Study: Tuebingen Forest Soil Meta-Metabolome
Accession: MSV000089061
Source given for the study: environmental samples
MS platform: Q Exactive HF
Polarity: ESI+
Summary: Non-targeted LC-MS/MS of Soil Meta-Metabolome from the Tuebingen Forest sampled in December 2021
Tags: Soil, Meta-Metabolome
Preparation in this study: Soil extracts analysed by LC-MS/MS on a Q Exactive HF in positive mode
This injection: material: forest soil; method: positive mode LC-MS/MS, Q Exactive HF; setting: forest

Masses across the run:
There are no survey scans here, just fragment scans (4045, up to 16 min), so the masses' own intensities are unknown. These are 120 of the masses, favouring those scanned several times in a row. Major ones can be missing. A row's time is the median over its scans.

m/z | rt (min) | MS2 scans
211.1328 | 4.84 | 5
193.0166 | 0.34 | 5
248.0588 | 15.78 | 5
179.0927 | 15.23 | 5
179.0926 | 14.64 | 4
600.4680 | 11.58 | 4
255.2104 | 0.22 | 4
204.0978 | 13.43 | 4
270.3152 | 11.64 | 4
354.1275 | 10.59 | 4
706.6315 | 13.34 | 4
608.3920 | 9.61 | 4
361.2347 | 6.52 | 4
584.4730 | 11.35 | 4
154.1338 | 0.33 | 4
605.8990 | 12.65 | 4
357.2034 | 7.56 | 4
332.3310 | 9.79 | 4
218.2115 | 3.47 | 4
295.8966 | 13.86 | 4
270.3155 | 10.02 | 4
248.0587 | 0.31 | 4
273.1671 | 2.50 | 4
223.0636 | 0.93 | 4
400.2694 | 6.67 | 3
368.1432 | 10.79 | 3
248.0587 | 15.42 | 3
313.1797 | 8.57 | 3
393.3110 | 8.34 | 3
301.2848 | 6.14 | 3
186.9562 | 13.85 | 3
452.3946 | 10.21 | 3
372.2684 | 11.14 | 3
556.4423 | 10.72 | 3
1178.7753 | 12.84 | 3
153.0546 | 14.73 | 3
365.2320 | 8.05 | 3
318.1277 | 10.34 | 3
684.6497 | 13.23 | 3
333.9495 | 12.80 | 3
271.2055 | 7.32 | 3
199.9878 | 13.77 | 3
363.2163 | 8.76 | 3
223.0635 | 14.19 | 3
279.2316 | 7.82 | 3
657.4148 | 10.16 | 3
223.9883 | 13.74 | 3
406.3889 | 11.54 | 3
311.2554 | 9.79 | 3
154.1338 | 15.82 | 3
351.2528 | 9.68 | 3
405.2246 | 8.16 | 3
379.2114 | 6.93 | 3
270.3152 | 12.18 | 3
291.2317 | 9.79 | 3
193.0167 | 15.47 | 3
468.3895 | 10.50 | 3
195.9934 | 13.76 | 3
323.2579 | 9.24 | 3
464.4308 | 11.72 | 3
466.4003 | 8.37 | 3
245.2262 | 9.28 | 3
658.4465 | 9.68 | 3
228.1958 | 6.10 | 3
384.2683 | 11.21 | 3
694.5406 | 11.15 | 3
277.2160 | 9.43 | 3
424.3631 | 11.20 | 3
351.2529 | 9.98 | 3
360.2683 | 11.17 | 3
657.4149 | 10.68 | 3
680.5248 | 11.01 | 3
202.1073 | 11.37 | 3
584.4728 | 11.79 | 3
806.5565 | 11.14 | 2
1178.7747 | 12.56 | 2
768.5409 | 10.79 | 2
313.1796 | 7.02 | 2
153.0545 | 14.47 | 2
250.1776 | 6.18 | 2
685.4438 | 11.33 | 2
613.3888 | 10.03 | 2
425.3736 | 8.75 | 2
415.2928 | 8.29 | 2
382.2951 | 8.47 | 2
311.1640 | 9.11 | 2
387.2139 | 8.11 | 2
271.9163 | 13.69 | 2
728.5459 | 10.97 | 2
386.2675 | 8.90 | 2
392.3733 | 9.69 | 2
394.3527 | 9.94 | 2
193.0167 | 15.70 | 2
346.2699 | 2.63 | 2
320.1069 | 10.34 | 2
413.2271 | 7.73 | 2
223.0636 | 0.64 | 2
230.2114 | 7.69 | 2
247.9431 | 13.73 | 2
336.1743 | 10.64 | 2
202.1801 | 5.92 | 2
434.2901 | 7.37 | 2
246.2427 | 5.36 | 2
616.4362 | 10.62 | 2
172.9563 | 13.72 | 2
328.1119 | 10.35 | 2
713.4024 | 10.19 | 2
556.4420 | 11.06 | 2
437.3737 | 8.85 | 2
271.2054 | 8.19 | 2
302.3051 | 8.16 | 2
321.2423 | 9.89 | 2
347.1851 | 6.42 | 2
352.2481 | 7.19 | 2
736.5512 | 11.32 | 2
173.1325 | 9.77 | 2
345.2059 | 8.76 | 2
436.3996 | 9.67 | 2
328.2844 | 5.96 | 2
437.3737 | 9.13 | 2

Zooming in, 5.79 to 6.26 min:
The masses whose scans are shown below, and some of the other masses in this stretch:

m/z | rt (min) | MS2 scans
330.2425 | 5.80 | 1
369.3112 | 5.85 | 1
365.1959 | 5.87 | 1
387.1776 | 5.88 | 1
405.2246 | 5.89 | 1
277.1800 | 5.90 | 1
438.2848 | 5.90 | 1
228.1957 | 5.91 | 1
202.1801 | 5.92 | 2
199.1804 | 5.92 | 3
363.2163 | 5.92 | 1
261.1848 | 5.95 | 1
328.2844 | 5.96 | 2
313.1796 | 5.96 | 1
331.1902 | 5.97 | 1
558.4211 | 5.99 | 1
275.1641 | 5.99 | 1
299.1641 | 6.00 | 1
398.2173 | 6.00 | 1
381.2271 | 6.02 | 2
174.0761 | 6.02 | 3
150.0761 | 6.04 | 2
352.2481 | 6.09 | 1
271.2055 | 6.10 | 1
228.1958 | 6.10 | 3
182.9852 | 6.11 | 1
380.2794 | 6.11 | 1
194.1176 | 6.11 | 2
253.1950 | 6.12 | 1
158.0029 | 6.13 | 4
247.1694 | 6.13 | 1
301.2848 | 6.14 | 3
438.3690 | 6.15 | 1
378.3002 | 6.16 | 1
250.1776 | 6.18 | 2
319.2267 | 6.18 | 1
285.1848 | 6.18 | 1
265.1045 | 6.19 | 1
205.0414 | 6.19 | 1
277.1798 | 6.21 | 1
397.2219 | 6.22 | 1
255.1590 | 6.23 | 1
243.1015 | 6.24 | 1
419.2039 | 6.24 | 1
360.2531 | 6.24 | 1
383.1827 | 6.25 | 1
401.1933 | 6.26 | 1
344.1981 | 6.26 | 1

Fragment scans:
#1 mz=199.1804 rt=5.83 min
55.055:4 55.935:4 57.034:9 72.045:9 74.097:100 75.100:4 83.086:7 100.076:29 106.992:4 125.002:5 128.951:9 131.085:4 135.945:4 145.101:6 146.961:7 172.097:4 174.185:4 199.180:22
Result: Likely formula C11H22N2O ([M+H]+, ion C11H23N2O+). (p = 0.97). Likely class: Organic carbonic acids and derivatives.
Structure candidates for C11H22N2O [M+H]+, most likely first:
3-cyclohexyl-1,1-diethylurea, CCN(CC)C(=O)NC1CCCCC1 0.45
none of these 0.55
Peak assignments:
57.034 = C3H5O+
72.045 = C3H6NO+
74.097 = C4H12N+
83.086 = C6H11+
100.076 = C5H10NO+ (C6H13N lost)
199.180 = precursor

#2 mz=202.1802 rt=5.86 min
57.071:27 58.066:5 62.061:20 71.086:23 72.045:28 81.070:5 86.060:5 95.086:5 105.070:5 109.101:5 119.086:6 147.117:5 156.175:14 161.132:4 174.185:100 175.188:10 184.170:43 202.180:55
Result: Likely formula C11H23NO2 ([M+H]+, ion C11H24NO2+). (p = 0.97).
Structure candidates for C11H23NO2 [M+H]+, most likely first:
CCCCCCCCN(C=O)CCO (in silico) 0.19
none of these 0.81
Peak assignments:
57.071 = C4H9+
58.066 = C3H8N+
62.061 = C2H8NO+
71.086 = C5H11+
72.045 = C3H6NO+
81.070 = C6H9+
86.060 = C4H8NO+
95.086 = C7H11+
105.070 = C8H9+
109.101 = C8H13+
156.175 = C10H22N+ (CH2O2 lost)
174.185 = C10H24NO+ (CO lost)
184.170 = C11H22NO+ (H2O lost)
202.180 = precursor

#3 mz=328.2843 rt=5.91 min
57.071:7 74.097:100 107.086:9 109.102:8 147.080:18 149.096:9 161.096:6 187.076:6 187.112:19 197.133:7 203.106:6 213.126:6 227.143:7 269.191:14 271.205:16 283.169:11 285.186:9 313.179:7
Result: The ion is C19H38NO3+. (p = 0.99).
Peak assignments:
57.071 = C4H9+
74.097 = C4H12N+
107.086 = C8H11+
109.102 = C8H13+
147.080 = C10H11O+
149.096 = C10H13O+
161.096 = C11H13O+

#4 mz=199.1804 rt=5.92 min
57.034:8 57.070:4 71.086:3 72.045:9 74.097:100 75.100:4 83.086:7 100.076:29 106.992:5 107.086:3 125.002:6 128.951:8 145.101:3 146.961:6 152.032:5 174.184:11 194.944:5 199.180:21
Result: Likely formula C11H22N2O ([M+H]+, ion C11H23N2O+). (p = 0.96).
Structure candidates for C11H22N2O [M+H]+, most likely first:
3-cyclohexyl-1,1-diethylurea, CCN(CC)C(=O)NC1CCCCC1 0.45
none of these 0.55
Peak assignments:
57.034 = C3H5O+
57.070 = C4H9+
72.045 = C3H6NO+
74.097 = C4H12N+
83.086 = C6H11+
100.076 = C5H10NO+ (C6H13N lost)
199.180 = precursor

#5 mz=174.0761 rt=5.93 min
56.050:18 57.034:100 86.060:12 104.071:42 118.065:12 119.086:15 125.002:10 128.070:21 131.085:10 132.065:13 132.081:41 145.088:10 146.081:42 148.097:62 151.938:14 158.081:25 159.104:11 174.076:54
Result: The ion is C7H12NO4+. (p = 0.98).
Peak assignments:
56.050 = C3H6N+
57.034 = C3H5O+
86.060 = C4H8NO+ (C3H4O3 lost)
104.071 = C4H10NO2+ (C3H2O2 lost)
128.070 = C6H10NO2+ (CH2O2 lost)
132.065 = C5H10NO3+ (C2H2O lost)
146.081 = C6H12NO3+ (CO lost)
174.076 = precursor

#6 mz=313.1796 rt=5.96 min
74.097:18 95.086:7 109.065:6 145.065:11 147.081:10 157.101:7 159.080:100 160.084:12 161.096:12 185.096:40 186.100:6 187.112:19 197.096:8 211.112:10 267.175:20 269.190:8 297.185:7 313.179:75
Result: Likely formula C20H24O3 ([M+H]+, ion C20H25O3+). (p = 0.78).
Structure candidates, most likely first:
C=C(C)c1ccc2c(c1)C(=O)CC1C(C)(C(=O)O)CCCC21C as [M+H]+ (in silico) 0.09
15-Hydroxy-7-oxodehydroabietic acid, CC(C)(O)c1ccc2c(c1)C(=O)CC1C(C)(C(=O)O)CCCC21C as [M+H-H2O]+ 0.08
none of these 0.83
Peak assignments:
95.086 = C7H11+
109.065 = C7H9O+
145.065 = C10H9O+
147.081 = C10H11O+
157.101 = C12H13+
159.080 = C11H11O+
161.096 = C11H13O+
185.096 = C13H13O+
187.112 = C13H15O+
197.096 = C14H13O+
211.112 = C15H15O+
267.175 = C19H23O+ (CH2O2 lost)
269.190 = C19H25O+ (CO2 lost)
313.179 = precursor

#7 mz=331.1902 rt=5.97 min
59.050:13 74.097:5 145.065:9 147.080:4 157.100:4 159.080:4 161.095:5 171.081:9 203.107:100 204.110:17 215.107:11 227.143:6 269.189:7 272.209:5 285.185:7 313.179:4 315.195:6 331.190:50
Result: Tentatively 15-Hydroxy-7-oxodehydroabietic acid, CC(C)(O)c1ccc2c(c1)C(=O)CC1C(C)(C(=O)O)CCCC21C (C20H26O4, [M+H]+). (p = 0.60). Likely class: Prenol lipids.
Structure candidates for C20H26O4 [M+H]+, most likely first:
15-Hydroxy-7-oxodehydroabietic acid, CC(C)(O)c1ccc2c(c1)C(=O)CC1C(C)(C(=O)O)CCCC21C 0.60
none of these 0.40
Peak assignments:
59.050 = C3H7O+
145.065 = C10H9O+
171.081 = C12H11O+
203.107 = C13H15O2+
215.107 = C14H15O2+
227.143 = C16H19O+
285.185 = C19H25O2+ (CH2O2 lost)
331.190 = precursor

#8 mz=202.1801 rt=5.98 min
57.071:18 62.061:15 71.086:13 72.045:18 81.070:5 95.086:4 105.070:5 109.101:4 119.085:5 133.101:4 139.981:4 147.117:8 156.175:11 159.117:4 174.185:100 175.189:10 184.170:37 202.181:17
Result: Likely formula C11H23NO2 ([M+H]+, ion C11H24NO2+). (p = 0.96). Likely class: Carboxylic acids and derivatives.
Structure candidates for C11H23NO2 [M+H]+, most likely first:
CCCCCCCCN(C=O)CCO (in silico) 0.19
none of these 0.81
Peak assignments:
57.071 = C4H9+
62.061 = C2H8NO+
71.086 = C5H11+
72.045 = C3H6NO+
81.070 = C6H9+
95.086 = C7H11+
105.070 = C8H9+
156.175 = C10H22N+ (CH2O2 lost)
174.185 = C10H24NO+ (CO lost)
184.170 = C11H22NO+ (H2O lost)
202.181 = precursor

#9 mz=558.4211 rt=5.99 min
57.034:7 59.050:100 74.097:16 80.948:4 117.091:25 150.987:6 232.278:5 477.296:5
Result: Likely PPG (9), CC(O)COC(C)COC(C)COC(C)COC(C)COC(C)COC(C)COC(C)COC(C)CO (C27H56O10, [M+NH4]+). (p = 0.85).
Structure candidates for C27H56O10 [M+NH4]+, most likely first:
PPG (9), CC(O)COC(C)COC(C)COC(C)COC(C)COC(C)COC(C)COC(C)COC(C)CO 0.85
none of these 0.15
Peak assignments:
57.034 = C3H5O+
59.050 = C3H7O+
117.091 = C6H13O2+

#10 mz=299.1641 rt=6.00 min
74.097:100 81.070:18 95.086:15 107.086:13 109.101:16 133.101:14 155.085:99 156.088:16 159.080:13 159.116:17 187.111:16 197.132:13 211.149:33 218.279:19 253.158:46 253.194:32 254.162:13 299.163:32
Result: The ion is C19H23O3+. (p = 1.00).
Peak assignments:
81.070 = C6H9+
95.086 = C7H11+
107.086 = C8H11+
109.101 = C8H13+
155.085 = C12H11+
159.080 = C11H11O+
159.116 = C12H15+
197.132 = C15H17+
211.149 = C16H19+ (C3H4O3 lost)
299.163 = precursor

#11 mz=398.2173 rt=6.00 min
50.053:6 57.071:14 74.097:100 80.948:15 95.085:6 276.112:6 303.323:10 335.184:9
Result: Tentative composition C20H32NO7+. (p = 0.72).
Peak assignments:
57.071 = C4H9+
74.097 = C4H12N+
95.085 = C7H11+

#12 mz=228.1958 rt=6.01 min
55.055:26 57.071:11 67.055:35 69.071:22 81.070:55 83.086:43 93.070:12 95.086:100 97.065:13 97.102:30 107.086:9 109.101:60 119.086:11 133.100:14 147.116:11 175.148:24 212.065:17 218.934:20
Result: The ion is C13H26NO2+. (p = 1.00).
Peak assignments:
55.055 = C4H7+
57.071 = C4H9+
67.055 = C5H7+
69.071 = C5H9+
81.070 = C6H9+
83.086 = C6H11+
93.070 = C7H9+
95.086 = C7H11+
97.065 = C6H9O+
97.102 = C7H13+
107.086 = C8H11+
109.101 = C8H13+
119.086 = C9H11+
147.116 = C11H15+
175.148 = C13H19+ (2 H2O + NH3 lost)

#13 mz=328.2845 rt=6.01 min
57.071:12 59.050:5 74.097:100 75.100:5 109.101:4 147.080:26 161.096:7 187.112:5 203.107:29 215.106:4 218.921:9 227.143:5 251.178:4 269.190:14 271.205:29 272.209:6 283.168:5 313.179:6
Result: The ion is C19H38NO3+. (p = 0.93).
Peak assignments:
57.071 = C4H9+
59.050 = C3H7O+
74.097 = C4H12N+
109.101 = C8H13+
147.080 = C10H11O+
161.096 = C11H13O+

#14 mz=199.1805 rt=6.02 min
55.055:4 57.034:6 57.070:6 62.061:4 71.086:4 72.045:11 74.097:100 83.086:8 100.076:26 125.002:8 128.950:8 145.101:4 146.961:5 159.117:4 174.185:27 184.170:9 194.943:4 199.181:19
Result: Likely formula C11H22N2O ([M+H]+, ion C11H23N2O+). (p = 0.94).
Structure candidates for C11H22N2O [M+H]+, most likely first:
3-cyclohexyl-1,1-diethylurea, CCN(CC)C(=O)NC1CCCCC1 0.45
none of these 0.55
Peak assignments:
55.055 = C4H7+
57.034 = C3H5O+
57.070 = C4H9+
62.061 = C2H8NO+
71.086 = C5H11+
72.045 = C3H6NO+
74.097 = C4H12N+
83.086 = C6H11+
100.076 = C5H10NO+ (C6H13N lost)
199.181 = precursor

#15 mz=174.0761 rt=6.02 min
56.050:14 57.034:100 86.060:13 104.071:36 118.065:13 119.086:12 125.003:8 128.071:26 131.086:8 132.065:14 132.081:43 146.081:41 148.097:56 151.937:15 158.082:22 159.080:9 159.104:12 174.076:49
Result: The ion is C7H12NO4+. (p = 0.98).
Peak assignments:
56.050 = C3H6N+
57.034 = C3H5O+
86.060 = C4H8NO+ (C3H4O3 lost)
104.071 = C4H10NO2+ (C3H2O2 lost)
128.071 = C6H10NO2+ (CH2O2 lost)
132.065 = C5H10NO3+ (C2H2O lost)
146.081 = C6H12NO3+ (CO lost)
174.076 = precursor

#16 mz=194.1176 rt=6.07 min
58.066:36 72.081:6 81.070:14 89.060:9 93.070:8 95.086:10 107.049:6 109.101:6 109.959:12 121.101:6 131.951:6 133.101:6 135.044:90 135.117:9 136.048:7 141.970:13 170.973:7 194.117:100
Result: The ion is C11H16NO2+. (p = 1.00).
Peak assignments:
58.066 = C3H8N+
72.081 = C4H10N+
81.070 = C6H9+
93.070 = C7H9+
95.086 = C7H11+ (C4H5NO2 lost)
107.049 = C7H7O+ (C4H9NO lost)
109.101 = C8H13+ (C3H3NO2 lost)
135.044 = C8H7O2+ (C3H9N lost)
135.117 = C10H15+ (CHNO2 lost)
194.117 = precursor

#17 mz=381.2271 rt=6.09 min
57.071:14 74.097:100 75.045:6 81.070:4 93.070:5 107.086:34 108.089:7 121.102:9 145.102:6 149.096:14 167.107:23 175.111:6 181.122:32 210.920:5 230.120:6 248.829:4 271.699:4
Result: Likely formula C21H32O6 ([M+H]+, ion C21H33O6+). A better scan would help confirm this. (p = 0.89).
Peak assignments:
57.071 = C4H9+
75.045 = C3H7O2+
81.070 = C6H9+
93.070 = C7H9+
107.086 = C8H11+
145.102 = C11H13+
149.096 = C10H13O+
167.107 = C10H15O2+
181.122 = C11H17O2+

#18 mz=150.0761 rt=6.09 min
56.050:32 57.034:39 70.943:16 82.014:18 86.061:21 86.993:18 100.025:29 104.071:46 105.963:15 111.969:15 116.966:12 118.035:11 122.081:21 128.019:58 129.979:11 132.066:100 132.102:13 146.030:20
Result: Likely formula C5H11NO4 ([M+H]+, ion C5H12NO4+). (p = 0.94).
Peak assignments:
56.050 = C3H6N+ (C2H6O4 lost)
57.034 = C3H5O+ (C2H7NO3 lost)
86.061 = C4H8NO+ (CH2O2 + H2O lost)
104.071 = C4H10NO2+ (CH2O2 lost)
122.081 = C4H12NO3+ (CO lost)
132.066 = C5H10NO3+ (H2O lost)

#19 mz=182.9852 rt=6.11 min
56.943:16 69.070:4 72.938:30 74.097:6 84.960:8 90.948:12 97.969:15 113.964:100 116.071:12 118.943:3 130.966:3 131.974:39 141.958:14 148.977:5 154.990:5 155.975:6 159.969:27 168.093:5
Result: Reads as inorganic or metal-containing ion. (p = 0.80)

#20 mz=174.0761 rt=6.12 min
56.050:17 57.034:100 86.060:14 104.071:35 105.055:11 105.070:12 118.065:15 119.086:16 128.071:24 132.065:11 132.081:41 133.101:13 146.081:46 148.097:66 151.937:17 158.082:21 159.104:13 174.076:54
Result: The ion is C7H12NO4+. (p = 0.98).
Peak assignments:
56.050 = C3H6N+
57.034 = C3H5O+
86.060 = C4H8NO+ (C3H4O3 lost)
104.071 = C4H10NO2+ (C3H2O2 lost)
105.055 = C4H9O3+ (C3H3NO lost)
128.071 = C6H10NO2+ (CH2O2 lost)
132.065 = C5H10NO3+ (C2H2O lost)
146.081 = C6H12NO3+ (CO lost)
174.076 = precursor

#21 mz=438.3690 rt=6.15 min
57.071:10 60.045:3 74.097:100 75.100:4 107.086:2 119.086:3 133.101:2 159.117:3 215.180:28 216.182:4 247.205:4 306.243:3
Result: Formula candidates: C25H48N3O3+ 0.74. If right, neutral C25H47N3O3, [M+H]+. Under C25H48N3O3+: fragment formulas: 215.180 C16H23+, 74.097 C4H12N+, 57.071 C4H9+.

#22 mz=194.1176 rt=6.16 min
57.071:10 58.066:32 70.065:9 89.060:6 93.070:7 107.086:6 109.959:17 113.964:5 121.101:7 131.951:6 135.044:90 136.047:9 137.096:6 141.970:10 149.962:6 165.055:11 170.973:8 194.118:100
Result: Likely formula C11H15NO2 ([M+H]+, ion C11H16NO2+). (p = 0.80).
Peak assignments:
57.071 = C4H9+
58.066 = C3H8N+
70.065 = C4H8N+
93.070 = C7H9+
107.086 = C8H11+ (C3H5NO2 lost)
135.044 = C8H7O2+ (C3H9N lost)
137.096 = C9H13O+ (C2H3NO lost)
194.118 = precursor

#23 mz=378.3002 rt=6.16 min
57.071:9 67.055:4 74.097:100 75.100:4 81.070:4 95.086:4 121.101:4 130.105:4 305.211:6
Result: The ion is C23H40NO3+. (p = 0.99).
Peak assignments:
57.071 = C4H9+
74.097 = C4H12N+
81.070 = C6H9+
95.086 = C7H11+
305.211 = C19H29O3+ (C4H11N lost)

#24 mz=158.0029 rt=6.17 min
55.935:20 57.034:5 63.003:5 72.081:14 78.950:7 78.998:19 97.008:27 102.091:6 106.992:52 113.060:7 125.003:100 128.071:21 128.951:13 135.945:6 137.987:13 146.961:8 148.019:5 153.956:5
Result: No annotation.

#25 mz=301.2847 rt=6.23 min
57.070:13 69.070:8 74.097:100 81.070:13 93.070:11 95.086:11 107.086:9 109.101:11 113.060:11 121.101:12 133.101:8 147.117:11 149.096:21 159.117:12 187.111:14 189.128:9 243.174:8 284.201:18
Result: Tentative composition C17H37N2O2+. A better scan would help confirm this. (p = 0.73).
Peak assignments:
57.070 = C4H9+
69.070 = C5H9+
74.097 = C4H12N+
81.070 = C6H9+
93.070 = C7H9+
95.086 = C7H11+
107.086 = C8H11+
109.101 = C8H13+
113.060 = C6H9O2+
147.117 = C11H15+
149.096 = C10H13O+
159.117 = C12H15+

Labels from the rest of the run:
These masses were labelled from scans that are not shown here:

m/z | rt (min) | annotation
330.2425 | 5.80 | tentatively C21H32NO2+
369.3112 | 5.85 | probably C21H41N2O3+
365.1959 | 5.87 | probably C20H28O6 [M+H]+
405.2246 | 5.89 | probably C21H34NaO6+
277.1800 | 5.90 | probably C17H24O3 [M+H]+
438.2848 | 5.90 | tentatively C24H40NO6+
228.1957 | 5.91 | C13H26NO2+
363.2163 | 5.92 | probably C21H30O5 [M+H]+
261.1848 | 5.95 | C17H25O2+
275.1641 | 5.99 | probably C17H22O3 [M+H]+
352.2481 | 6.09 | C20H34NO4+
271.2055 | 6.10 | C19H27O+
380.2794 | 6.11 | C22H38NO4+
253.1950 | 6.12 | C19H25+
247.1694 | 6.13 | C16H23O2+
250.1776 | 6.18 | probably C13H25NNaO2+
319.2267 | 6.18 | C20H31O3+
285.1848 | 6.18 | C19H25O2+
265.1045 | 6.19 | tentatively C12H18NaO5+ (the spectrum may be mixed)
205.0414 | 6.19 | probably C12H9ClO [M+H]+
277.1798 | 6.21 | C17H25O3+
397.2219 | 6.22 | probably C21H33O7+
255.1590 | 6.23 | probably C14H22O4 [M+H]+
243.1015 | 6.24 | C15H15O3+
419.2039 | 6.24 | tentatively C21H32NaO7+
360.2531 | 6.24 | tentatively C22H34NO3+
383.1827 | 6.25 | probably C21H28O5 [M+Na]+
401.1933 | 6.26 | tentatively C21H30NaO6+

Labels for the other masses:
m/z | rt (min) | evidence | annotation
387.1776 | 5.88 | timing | probably [M+Na]+ of the molecule that gives 365.1959 (C20H28O6)
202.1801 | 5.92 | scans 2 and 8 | probably C11H23NO2 [M+H]+
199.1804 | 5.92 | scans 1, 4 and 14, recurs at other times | probably C11H22N2O [M+H]+ (perhaps background, or a peak's tail)
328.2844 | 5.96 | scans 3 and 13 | C19H38NO3+
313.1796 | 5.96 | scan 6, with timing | probably [M+H-H2O]+ of the molecule that gives 331.1902 (tentatively 15-Hydroxy-7-oxodehydroabietic acid)
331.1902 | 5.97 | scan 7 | tentatively 15-Hydroxy-7-oxodehydroabietic acid, C20H26O4 [M+H]+
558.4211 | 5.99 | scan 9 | likely PPG (9), C27H56O10 [M+NH4]+, usually a lab contaminant
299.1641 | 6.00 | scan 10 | C19H23O3+
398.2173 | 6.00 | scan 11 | tentatively C20H32NO7+
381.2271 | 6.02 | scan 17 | probably C21H32O6 [M+H]+
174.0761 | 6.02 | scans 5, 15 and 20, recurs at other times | C7H12NO4+ (perhaps background, or a peak's tail)
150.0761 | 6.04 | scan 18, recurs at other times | probably C5H11NO4 [M+H]+ (perhaps background, or a peak's tail)
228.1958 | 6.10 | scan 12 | C13H26NO2+
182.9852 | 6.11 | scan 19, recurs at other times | probably an inorganic or metal-containing ion (perhaps background, or a peak's tail)
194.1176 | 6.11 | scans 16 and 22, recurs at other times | probably C11H15NO2 [M+H]+ (perhaps background, or a peak's tail)
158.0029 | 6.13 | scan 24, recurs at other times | not assigned (perhaps background, or a peak's tail)
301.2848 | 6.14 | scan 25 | tentatively C17H37N2O2+
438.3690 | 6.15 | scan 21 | not assigned
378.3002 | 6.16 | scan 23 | C23H40NO3+
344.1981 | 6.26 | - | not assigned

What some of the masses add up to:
- At 5.87 min, 2 masses probably come from one molecule, C20H28O6: 365.1959 [M+H]+ and 387.1776 [M+Na]+.
- At 5.97 min, 2 masses probably come from one molecule, tentatively 15-Hydroxy-7-oxodehydroabietic acid (C20H26O4): 331.1902 [M+H]+ and 313.1796 [M+H-H2O]+.